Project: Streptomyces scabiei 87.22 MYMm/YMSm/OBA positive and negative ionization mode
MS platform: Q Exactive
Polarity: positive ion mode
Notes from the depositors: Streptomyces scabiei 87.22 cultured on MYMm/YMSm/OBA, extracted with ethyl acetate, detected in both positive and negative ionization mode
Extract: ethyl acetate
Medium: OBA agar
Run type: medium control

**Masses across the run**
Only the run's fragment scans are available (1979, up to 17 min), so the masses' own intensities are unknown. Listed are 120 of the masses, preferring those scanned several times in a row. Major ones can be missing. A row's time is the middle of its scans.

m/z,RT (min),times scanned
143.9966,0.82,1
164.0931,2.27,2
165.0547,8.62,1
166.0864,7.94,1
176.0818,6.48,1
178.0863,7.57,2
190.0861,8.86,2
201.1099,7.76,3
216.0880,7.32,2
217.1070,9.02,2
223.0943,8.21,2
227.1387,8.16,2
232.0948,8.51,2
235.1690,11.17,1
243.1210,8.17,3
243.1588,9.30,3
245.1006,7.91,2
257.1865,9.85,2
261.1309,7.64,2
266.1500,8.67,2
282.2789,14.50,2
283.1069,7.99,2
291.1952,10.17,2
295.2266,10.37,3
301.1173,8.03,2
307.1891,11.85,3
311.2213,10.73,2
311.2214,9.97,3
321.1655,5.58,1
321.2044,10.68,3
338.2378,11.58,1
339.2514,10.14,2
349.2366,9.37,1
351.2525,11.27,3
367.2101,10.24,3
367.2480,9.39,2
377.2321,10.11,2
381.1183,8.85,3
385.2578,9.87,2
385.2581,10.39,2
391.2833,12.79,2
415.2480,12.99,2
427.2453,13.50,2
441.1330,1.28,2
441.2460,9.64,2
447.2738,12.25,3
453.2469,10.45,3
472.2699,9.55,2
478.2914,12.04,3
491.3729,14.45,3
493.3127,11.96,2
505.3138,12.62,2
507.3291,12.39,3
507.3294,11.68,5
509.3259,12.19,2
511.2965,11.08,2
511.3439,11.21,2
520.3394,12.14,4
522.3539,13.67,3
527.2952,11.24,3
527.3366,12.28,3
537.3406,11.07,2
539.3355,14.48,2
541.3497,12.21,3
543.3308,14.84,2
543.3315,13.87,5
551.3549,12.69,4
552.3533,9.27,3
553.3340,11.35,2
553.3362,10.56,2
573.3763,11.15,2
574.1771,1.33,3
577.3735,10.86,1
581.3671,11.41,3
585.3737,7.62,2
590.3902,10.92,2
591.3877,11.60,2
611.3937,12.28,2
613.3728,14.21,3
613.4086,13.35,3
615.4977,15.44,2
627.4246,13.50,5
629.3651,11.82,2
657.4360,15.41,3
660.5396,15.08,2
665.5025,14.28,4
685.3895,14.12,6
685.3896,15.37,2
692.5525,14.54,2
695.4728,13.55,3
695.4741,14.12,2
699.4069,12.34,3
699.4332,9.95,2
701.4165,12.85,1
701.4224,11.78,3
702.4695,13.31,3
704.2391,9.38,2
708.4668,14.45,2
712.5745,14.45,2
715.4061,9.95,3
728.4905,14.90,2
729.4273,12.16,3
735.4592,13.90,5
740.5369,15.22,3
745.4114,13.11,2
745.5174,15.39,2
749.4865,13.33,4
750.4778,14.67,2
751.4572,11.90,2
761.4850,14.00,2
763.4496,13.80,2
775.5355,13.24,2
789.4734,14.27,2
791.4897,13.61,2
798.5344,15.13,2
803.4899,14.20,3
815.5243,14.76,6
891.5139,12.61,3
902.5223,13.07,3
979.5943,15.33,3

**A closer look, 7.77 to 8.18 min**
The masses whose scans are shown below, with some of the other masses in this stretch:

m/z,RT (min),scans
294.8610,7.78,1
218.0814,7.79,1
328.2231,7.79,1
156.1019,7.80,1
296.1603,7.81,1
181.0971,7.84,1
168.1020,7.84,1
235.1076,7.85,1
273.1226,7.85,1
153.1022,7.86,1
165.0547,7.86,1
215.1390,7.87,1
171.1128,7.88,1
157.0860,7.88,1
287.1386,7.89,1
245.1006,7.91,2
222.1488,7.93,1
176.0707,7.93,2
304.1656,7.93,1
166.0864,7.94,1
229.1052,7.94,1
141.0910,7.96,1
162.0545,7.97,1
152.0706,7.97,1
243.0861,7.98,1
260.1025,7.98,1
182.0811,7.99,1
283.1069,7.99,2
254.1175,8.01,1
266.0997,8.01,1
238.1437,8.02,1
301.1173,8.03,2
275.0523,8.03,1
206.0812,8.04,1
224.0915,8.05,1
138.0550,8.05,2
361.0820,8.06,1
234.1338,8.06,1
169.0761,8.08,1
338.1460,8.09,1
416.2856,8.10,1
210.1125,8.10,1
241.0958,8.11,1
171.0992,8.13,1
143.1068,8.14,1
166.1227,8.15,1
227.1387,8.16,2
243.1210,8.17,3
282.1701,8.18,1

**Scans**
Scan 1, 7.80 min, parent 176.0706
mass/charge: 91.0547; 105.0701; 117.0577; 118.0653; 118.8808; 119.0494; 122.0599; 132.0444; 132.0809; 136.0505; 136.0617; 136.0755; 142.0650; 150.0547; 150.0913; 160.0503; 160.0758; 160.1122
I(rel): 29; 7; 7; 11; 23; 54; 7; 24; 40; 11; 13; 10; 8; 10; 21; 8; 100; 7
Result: Ion formula C10H10NO2+; adduct and structure open.
Peak assignments: m/z 91.0547 C7H7+ (loss of C3H3NO2) | m/z 105.0701 C8H9+ (loss of C2HNO2) | m/z 118.0653 C8H8N+ (loss of C2H2O2) | m/z 119.0494 C8H7O+ (loss of C2H3NO) | m/z 122.0599 C7H8NO+ (loss of C3H2O) | m/z 132.0444 C8H6NO+ (loss of C2H4O) | m/z 132.0809 C9H10N+ (loss of CO2) | m/z 150.0547 C8H8NO2+ (loss of C2H2)

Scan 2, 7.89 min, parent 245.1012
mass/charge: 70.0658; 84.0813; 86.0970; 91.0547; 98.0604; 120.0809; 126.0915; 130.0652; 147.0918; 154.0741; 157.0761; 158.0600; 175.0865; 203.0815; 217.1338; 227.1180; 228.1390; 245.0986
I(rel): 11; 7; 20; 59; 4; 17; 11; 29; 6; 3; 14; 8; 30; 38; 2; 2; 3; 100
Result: Fragments with one fitting formula: 147.0918 C9H11N2+, 126.0915 C7H12NO+, 120.0809 C8H10N+, 98.0604 C5H8NO+, 91.0547 C7H7+, 86.0970 C5H12N+, 84.0813 C5H10N+. Formula: undetermined. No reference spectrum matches.

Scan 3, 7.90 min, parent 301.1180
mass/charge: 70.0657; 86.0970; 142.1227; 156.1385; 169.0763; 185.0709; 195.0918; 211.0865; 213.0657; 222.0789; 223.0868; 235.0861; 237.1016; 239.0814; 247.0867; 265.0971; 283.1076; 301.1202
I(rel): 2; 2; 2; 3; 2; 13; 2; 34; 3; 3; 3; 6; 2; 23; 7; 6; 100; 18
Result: [M+H]+ of C16H16N2O4; best candidate, uncertain: 3,4,5-trihydroxy-1-(9H-pyrido[3,4-b]indol-1-yl)pentan-1-one, O=C(CC(O)C(O)CO)c1nccc2c1[nH]c1ccccc12.
Candidates for C16H16N2O4 [M+H]+, with the chance of each: 3,4,5-trihydroxy-1-(9H-pyrido[3,4-b]indol-1-yl)pentan-1-one, O=C(CC(O)C(O)CO)c1nccc2c1[nH]c1ccccc12: 0.64 | 3,4,5-trihydroxy-2-(9H-pyrido[3,4-b]indol-1-yl)pentanal, O=CC(c1nccc2c1[nH]c1ccccc12)C(O)C(O)CO: 0.03 | not listed: 0.33
Peak assignments: m/z 185.0709 C11H9N2O+ | m/z 211.0865 C13H11N2O+ (loss of C3H6O3) | m/z 235.0861 C15H11N2O+ | m/z 239.0814 C14H11N2O2+ (loss of C2H6O2) | m/z 247.0867 C16H11N2O+ (loss of 3 H2O) | m/z 265.0971 C16H13N2O2+ (loss of 2 H2O) | m/z 283.1076 C16H15N2O3+ (loss of H2O) | m/z 301.1202 precursor

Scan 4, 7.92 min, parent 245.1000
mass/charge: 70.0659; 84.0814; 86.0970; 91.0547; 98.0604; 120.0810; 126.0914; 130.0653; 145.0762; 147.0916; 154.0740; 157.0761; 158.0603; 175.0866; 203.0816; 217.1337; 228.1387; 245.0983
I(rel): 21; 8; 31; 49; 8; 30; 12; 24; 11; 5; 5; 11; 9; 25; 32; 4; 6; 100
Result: Fragments with one fitting formula: 147.0916 C9H11N2+, 145.0762 C9H9N2+, 126.0914 C7H12NO+, 120.0810 C8H10N+, 98.0604 C5H8NO+, 91.0547 C7H7+, 86.0970 C5H12N+, 84.0814 C5H10N+. Formula: undetermined. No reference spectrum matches.

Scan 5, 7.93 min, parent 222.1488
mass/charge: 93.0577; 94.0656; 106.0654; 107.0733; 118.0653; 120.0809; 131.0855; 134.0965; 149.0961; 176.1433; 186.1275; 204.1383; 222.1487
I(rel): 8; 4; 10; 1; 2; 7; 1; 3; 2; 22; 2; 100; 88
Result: Ion formula C13H20NO2+; adduct and structure open.
Peak assignments: m/z 106.0654 C7H8N+ | m/z 120.0809 C8H10N+ | m/z 176.1433 C12H18N+ (loss of CH2O2) | m/z 204.1383 C13H18NO+ (loss of H2O) | m/z 222.1487 precursor

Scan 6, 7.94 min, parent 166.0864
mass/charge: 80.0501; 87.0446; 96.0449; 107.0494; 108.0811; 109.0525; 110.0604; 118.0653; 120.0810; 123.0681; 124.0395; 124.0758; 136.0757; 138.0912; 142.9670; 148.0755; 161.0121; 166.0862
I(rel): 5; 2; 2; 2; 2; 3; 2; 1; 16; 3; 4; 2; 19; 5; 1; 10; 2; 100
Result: Ion formula C9H12NO2+; adduct and structure open.
Peak assignments: m/z 80.0501 C5H6N+ (loss of C4H6O2) | m/z 87.0446 C4H7O2+ (loss of C5H5N) | m/z 96.0449 C5H6NO+ (loss of C4H6O) | m/z 107.0494 C7H7O+ (loss of C2H5NO) | m/z 108.0811 C7H10N+ (loss of C2H2O2) | m/z 109.0525 C6H7NO+• | m/z 110.0604 C6H8NO+ (loss of C3H4O) | m/z 118.0653 C8H8N+ (loss of CH4O2) | m/z 120.0810 C8H10N+ (loss of CH2O2) | m/z 123.0681 C7H9NO+• | m/z 124.0395 C6H6NO2+ (loss of C3H6) | m/z 124.0758 C7H10NO+ (loss of C2H2O) | m/z 136.0757 C8H10NO+ (loss of CH2O) | m/z 138.0912 C8H12NO+ (loss of CO) | m/z 148.0755 C9H10NO+ (loss of H2O) | m/z 166.0862 precursor

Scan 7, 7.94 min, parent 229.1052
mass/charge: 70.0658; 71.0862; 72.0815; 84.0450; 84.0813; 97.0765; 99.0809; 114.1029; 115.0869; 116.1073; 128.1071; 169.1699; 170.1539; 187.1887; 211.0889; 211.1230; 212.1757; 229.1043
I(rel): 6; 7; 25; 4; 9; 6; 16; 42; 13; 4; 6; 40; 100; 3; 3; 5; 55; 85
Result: Fragments with one fitting formula: 114.1029 C5H12N3+, 99.0809 C6H11O+, 97.0765 C5H9N2+, 84.0813 C5H10N+. Formula: undetermined. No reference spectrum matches.

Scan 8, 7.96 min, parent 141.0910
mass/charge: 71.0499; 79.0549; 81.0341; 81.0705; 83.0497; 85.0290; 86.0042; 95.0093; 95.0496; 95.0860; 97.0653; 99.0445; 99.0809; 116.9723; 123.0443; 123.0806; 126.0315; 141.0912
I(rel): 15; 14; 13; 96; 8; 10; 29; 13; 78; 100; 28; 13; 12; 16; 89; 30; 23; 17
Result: C8H13O2+; most likely C8H12O2 as [M+H]+. No structure assigned.
Peak assignments: m/z 71.0499 C4H7O+ (loss of C4H6O) | m/z 79.0549 C6H7+ (loss of C2H6O2) | m/z 81.0341 C5H5O+ (loss of C3H8O) | m/z 81.0705 C6H9+ (loss of C2H4O2) | m/z 83.0497 C5H7O+ (loss of C3H6O) | m/z 85.0290 C4H5O2+ (loss of C4H8) | m/z 95.0496 C6H7O+ (loss of C2H6O) | m/z 95.0860 C7H11+ (loss of CH2O2) | m/z 97.0653 C6H9O+ (loss of C2H4O) | m/z 99.0445 C5H7O2+ (loss of C3H6) | m/z 99.0809 C6H11O+ (loss of C2H2O) | m/z 123.0806 C8H11O+ (loss of H2O) | m/z 141.0912 precursor

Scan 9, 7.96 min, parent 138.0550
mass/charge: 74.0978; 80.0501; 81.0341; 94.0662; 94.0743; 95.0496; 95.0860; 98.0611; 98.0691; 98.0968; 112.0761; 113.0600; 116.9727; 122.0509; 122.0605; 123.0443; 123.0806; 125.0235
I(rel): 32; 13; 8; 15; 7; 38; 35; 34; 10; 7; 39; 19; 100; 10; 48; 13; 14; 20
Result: Ion formula C7H8NO2+; adduct and structure open. Some main peaks are unassigned, so the spectrum may be mixed.

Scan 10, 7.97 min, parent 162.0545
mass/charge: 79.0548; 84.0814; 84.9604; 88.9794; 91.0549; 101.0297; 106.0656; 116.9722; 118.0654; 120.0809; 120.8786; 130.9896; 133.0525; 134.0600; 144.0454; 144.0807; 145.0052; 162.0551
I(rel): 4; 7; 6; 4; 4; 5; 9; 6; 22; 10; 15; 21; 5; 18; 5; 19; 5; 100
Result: Tentative composition C9H8NO2+.

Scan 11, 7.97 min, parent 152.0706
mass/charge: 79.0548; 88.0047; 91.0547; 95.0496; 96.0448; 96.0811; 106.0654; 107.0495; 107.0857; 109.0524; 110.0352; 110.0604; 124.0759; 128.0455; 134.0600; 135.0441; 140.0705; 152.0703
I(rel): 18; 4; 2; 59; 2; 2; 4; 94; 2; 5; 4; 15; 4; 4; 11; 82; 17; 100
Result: Level 3: related to the [M+H-H2O]+ ion of 3,4-dihydroxyphenylglycol, OCC(O)c1ccc(O)c(O)c1, with +HN -O (-0.9840 Da). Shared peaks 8, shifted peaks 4. Ion formula C8H10NO2+. The link is tentative.
Peak assignments: m/z 79.0548 C6H7+ (loss of C2H3NO2) | m/z 95.0496 C6H7O+ (loss of C2H3NO) | m/z 96.0811 C6H10N+ (loss of C2O2) | m/z 106.0654 C7H8N+ (loss of CH2O2) | m/z 107.0495 C7H7O+ (loss of CH3NO) | m/z 110.0604 C6H8NO+ (loss of C2H2O) | m/z 124.0759 C7H10NO+ (loss of CO) | m/z 134.0600 C8H8NO+ (loss of H2O) | m/z 135.0441 C8H7O2+ (loss of NH3) | m/z 152.0703 precursor

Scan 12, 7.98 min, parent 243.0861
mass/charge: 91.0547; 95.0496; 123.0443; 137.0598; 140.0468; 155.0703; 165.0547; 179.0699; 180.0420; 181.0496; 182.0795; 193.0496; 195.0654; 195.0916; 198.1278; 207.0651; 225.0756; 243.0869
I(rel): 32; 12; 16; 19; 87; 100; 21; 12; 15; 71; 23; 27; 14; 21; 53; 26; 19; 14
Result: C11H15O6+; most likely C11H14O6 as [M+H]+. No structure assigned.
Candidates for C11H14O6 [M+H]+, with the chance of each: 2,3-dihydroxy-1-(4-hydroxy-3,5-dimethoxyphenyl)propan-1-one, COc1cc(C(=O)C(O)CO)cc(OC)c1O: 0.48 | methyl 2-hydroxy-2-(4-hydroxy-3,5-dimethoxyphenyl)acetate, COC(=O)C(O)c1cc(OC)c(O)c(OC)c1: 0.04 | not listed: 0.48
Peak assignments: m/z 91.0547 C7H7+ | m/z 95.0496 C6H7O+ | m/z 123.0443 C7H7O2+ | m/z 137.0598 C8H9O2+ | m/z 140.0468 C7H8O3+• | m/z 155.0703 C8H11O3+ (loss of C3H4O3) | m/z 165.0547 C9H9O3+ (loss of C2H6O3) | m/z 179.0699 C10H11O3+ (loss of CH2O2 + H2O) | m/z 180.0420 C9H8O4+• | m/z 181.0496 C9H9O4+ (loss of C2H6O2) | m/z 193.0496 C10H9O4+ | m/z 195.0654 C10H11O4+ (loss of CH4O2) | m/z 207.0651 C11H11O4+ (loss of 2 H2O) | m/z 225.0756 C11H13O5+ (loss of H2O) | m/z 243.0869 precursor

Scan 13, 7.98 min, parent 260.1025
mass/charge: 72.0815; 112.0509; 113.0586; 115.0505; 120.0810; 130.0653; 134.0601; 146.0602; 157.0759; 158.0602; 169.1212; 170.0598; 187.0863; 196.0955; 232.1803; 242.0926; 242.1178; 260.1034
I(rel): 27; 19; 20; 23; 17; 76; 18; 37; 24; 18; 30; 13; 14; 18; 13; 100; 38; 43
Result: C13H14N3O3+; most likely C13H13N3O3 as [M+H]+. No structure assigned.
Candidates for C13H13N3O3 [M+H]+, with the chance of each: O=C1NCC(=O)N2C1CC1(O)c3ccccc3NC21 (in silico): 0.19 | not listed: 0.81
Peak assignments: m/z 112.0509 C4H6N3O+ | m/z 115.0505 C4H7N2O2+ | m/z 120.0810 C8H10N+ | m/z 130.0653 C9H8N+ | m/z 134.0601 C8H8NO+ | m/z 146.0602 C9H8NO+ | m/z 157.0759 C10H9N2+ | m/z 158.0602 C10H8NO+ | m/z 170.0598 C11H8NO+ (loss of C2H6N2O2) | m/z 187.0863 C11H11N2O+ (loss of C2H3NO2) | m/z 242.0926 C13H12N3O2+ (loss of H2O) | m/z 260.1034 precursor

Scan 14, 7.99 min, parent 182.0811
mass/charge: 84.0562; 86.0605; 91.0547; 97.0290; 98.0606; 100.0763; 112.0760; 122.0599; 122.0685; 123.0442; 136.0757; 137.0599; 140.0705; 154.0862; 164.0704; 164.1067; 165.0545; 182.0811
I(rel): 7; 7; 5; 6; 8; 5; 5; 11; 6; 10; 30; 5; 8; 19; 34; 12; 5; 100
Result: Ion formula C9H12NO3+; adduct and structure open.
Peak assignments: m/z 86.0605 C4H8NO+ (loss of C5H4O2) | m/z 91.0547 C7H7+ (loss of C2H5NO3) | m/z 97.0290 C5H5O2+ (loss of C4H7NO) | m/z 98.0606 C5H8NO+ (loss of C4H4O2) | m/z 100.0763 C5H10NO+ (loss of C4H2O2) | m/z 112.0760 C6H10NO+ (loss of C3H2O2) | m/z 122.0599 C7H8NO+ (loss of C2H4O2) | m/z 123.0442 C7H7O2+ (loss of C2H5NO) | m/z 136.0757 C8H10NO+ (loss of CH2O2) | m/z 137.0599 C8H9O2+ (loss of CH3NO) | m/z 140.0705 C7H10NO2+ (loss of C2H2O) | m/z 154.0862 C8H12NO2+ (loss of CO) | m/z 164.0704 C9H10NO2+ (loss of H2O) | m/z 165.0545 C9H9O3+ (loss of NH3) | m/z 182.0811 precursor

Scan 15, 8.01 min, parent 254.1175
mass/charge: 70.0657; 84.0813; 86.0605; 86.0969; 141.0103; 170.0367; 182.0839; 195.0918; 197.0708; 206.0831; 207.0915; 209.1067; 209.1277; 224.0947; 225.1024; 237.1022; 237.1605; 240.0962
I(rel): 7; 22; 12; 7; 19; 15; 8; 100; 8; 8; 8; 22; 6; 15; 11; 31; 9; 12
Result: Probably not a sample metabolite as such: calcium adduct ion, CaC10H20N3O2+.

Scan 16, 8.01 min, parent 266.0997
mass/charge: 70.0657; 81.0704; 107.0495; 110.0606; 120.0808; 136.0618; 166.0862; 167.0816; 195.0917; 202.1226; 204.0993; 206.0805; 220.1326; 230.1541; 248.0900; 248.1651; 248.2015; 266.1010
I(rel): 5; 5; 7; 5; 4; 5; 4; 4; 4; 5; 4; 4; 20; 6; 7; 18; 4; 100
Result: Precursor loses H2O to 248.0900. Fragments with one fitting formula: 136.0618 C5H6N5+, 120.0808 C8H10N+, 110.0606 C6H8NO+, 107.0495 C7H7O+, 81.0704 C6H9+, 70.0657 C4H8N+. Formula: undetermined. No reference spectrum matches.

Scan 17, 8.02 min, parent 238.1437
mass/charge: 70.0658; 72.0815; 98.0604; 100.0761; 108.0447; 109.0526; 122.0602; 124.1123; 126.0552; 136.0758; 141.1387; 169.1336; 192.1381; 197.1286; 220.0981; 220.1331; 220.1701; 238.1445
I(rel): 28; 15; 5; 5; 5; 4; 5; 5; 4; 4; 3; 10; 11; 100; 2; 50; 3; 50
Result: Tentative composition C13H20NO3+.
Peak assignments: m/z 70.0658 C4H8N+ | m/z 72.0815 C4H10N+ | m/z 98.0604 C5H8NO+ | m/z 100.0761 C5H10NO+ | m/z 108.0447 C6H6NO+ | m/z 122.0602 C7H8NO+ | m/z 124.1123 C8H14N+ | m/z 192.1381 C12H18NO+ (loss of CH2O2) | m/z 220.1331 C13H18NO2+ (loss of H2O) | m/z 238.1445 precursor

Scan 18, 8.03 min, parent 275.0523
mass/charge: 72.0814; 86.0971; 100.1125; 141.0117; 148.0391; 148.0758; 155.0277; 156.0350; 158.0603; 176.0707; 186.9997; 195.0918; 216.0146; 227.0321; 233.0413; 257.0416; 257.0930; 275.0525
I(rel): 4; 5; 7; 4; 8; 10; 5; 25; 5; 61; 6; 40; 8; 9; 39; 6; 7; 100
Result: Precursor loses H2O to 257.0416, C2H2O to 233.0413. Fragments with one fitting formula: 72.0814 C4H10N+. Formula: undetermined. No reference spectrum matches.

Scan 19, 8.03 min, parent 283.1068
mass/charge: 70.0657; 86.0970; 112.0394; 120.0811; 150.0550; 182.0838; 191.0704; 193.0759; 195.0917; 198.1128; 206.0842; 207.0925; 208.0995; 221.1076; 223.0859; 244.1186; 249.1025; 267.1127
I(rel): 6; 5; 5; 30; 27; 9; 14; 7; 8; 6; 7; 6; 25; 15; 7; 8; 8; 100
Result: Elutes with scan 3, and together they fit one molecule, C16H16N2O4, as [M+H]+ there and [M+H-H2O]+ here. Without that clue: Probably not a sample metabolite as such: calcium adduct ion, CaC10H22NO4Na+.

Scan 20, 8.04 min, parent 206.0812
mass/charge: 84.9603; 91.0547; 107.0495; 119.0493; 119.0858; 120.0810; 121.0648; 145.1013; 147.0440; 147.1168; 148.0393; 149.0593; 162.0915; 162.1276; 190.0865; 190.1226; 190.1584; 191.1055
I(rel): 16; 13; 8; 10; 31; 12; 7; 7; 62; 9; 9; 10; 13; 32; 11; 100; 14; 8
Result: Tentative composition C11H12NO3+. Some main peaks are unassigned, so the spectrum may be mixed.

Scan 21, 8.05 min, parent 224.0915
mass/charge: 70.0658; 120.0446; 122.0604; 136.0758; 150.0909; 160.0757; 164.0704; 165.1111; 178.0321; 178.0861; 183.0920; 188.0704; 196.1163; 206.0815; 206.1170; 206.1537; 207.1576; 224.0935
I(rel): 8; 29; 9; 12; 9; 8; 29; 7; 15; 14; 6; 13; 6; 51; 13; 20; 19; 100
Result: Ion formula C11H14NO4+; adduct and structure open.
Peak assignments: m/z 70.0658 C4H8N+ | m/z 120.0446 C7H6NO+ | m/z 122.0604 C7H8NO+ | m/z 136.0758 C8H10NO+ (loss of C3H4O3) | m/z 150.0909 C9H12NO+ (loss of C2H2O3) | m/z 160.0757 C10H10NO+ (loss of CH2O2 + H2O) | m/z 164.0704 C9H10NO2+ (loss of C2H4O2) | m/z 178.0861 C10H12NO2+ (loss of CH2O2) | m/z 188.0704 C11H10NO2+ (loss of 2 H2O) | m/z 206.0815 C11H12NO3+ (loss of H2O) | m/z 224.0935 precursor

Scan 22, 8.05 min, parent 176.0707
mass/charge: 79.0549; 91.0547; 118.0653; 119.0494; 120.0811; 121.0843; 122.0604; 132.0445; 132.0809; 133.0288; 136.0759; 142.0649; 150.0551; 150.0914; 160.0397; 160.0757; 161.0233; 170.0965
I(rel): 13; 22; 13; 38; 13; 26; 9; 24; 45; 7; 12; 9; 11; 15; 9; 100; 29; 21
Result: Ion formula C10H10NO2+; adduct and structure open.
Peak assignments: m/z 79.0549 C6H7+ (loss of C4H3NO2) | m/z 91.0547 C7H7+ (loss of C3H3NO2) | m/z 118.0653 C8H8N+ (loss of C2H2O2) | m/z 119.0494 C8H7O+ (loss of C2H3NO) | m/z 120.0811 C8H10N+ (loss of C2O2) | m/z 122.0604 C7H8NO+ (loss of C3H2O) | m/z 132.0445 C8H6NO+ (loss of C2H4O) | m/z 132.0809 C9H10N+ (loss of CO2) | m/z 133.0288 C8H5O2+ (loss of C2H5N) | m/z 150.0551 C8H8NO2+ (loss of C2H2) | m/z 160.0397 C9H6NO2+ (loss of CH4)

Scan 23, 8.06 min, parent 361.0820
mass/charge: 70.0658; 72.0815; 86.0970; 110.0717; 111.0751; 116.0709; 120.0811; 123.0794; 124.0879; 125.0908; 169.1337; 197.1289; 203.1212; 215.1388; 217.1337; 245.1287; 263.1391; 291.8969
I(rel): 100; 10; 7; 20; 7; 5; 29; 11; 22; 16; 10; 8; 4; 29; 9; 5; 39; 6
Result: Fragments with one fitting formula: 120.0811 C8H10N+, 110.0717 C5H8N3+, 86.0970 C5H12N+. Formula: undetermined. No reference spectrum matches.

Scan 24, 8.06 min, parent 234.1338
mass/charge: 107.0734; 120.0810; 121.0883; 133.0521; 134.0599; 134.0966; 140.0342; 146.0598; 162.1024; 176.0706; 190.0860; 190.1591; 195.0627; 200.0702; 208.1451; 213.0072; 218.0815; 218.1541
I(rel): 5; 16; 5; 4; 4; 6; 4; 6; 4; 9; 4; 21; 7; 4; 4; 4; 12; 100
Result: Formula: undetermined. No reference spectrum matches.

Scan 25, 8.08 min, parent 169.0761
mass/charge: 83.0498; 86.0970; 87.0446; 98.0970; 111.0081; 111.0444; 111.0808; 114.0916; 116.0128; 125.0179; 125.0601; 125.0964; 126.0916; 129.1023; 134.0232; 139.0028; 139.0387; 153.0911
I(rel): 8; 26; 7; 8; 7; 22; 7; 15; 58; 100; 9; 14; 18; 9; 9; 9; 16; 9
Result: Tentative composition C11H9N2+. Possibly formed in the source. Some main peaks are unassigned, so the spectrum may be mixed.

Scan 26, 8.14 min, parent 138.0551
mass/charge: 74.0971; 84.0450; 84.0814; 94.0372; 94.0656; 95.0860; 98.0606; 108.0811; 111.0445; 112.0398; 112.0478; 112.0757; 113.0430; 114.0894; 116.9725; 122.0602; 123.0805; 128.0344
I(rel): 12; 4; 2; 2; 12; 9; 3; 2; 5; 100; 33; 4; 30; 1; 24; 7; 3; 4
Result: Ion formula C7H8NO2+; adduct and structure open.
Peak assignments: m/z 94.0656 C6H8N+ (loss of CO2) | m/z 111.0445 C6H7O2+ (loss of HCN) | m/z 112.0398 C5H6NO2+ (loss of C2H2)

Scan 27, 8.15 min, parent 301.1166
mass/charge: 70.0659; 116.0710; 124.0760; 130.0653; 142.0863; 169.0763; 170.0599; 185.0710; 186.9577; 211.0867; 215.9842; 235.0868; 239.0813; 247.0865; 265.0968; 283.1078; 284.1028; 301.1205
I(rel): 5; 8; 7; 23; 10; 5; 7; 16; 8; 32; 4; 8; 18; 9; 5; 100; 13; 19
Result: Likely metal adduct ion.

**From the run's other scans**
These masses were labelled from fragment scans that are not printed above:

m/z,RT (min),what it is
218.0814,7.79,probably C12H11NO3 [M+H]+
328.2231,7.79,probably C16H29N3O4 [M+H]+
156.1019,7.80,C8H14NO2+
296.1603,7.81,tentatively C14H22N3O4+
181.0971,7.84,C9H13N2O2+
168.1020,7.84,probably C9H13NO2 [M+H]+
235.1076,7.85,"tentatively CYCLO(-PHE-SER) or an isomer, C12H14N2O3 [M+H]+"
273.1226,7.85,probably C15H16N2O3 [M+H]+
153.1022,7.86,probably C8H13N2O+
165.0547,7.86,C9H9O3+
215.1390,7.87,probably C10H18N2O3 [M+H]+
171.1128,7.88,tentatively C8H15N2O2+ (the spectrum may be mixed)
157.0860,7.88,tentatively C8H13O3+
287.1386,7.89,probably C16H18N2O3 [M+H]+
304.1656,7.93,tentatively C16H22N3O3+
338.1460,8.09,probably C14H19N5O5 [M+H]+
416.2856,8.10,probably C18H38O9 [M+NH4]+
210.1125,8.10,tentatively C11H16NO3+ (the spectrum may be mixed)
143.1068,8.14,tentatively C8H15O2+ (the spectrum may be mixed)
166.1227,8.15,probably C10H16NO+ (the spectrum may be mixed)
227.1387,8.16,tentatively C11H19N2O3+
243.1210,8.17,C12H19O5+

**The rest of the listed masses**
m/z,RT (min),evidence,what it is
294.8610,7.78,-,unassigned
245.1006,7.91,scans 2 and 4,unassigned
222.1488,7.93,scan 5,C13H20NO2+
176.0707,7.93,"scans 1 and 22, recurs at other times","C10H10NO2+ (perhaps background, or a peak's tail)"
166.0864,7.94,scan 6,C9H12NO2+
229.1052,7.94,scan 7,unassigned
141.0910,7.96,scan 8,probably C8H12O2 [M+H]+
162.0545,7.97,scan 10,tentatively C9H8NO2+
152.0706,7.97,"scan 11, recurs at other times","C8H10NO2+ (perhaps background, or a peak's tail)"
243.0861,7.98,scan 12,probably C11H14O6 [M+H]+
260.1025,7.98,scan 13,probably C13H13N3O3 [M+H]+
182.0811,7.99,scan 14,C9H12NO3+
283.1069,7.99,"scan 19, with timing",probably [M+H-H2O]+ of the molecule that gives 301.1173 (C16H16N2O4)
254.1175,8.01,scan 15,probably a calcium adduct ion
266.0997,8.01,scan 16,unassigned
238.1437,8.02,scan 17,tentatively C13H20NO3+
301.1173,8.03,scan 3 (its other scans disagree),"tentatively 3,4,5-trihydroxy-1-(9H-pyrido[3,4-b]indol-1-yl)pentan-1-one, C16H16N2O4 [M+H]+"
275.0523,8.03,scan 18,unassigned
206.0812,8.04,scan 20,tentatively C11H12NO3+ (the spectrum may be mixed)
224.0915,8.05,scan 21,C11H14NO4+
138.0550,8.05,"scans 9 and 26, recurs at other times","probably C7H8NO2+ (the spectrum may be mixed) (perhaps background, or a peak's tail)"
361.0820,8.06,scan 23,unassigned
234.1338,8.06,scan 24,unassigned
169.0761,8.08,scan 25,tentatively C11H9N2+ (the spectrum may be mixed)
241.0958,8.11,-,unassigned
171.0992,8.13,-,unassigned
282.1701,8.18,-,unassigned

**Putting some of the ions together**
- At 8.03 min, 2 masses probably come from one molecule, tentatively 3,4,5-trihydroxy-1-(9H-pyrido[3,4-b]indol-1-yl)pentan-1-one (C16H16N2O4): 301.1173 [M+H]+ and 283.1069 [M+H-H2O]+.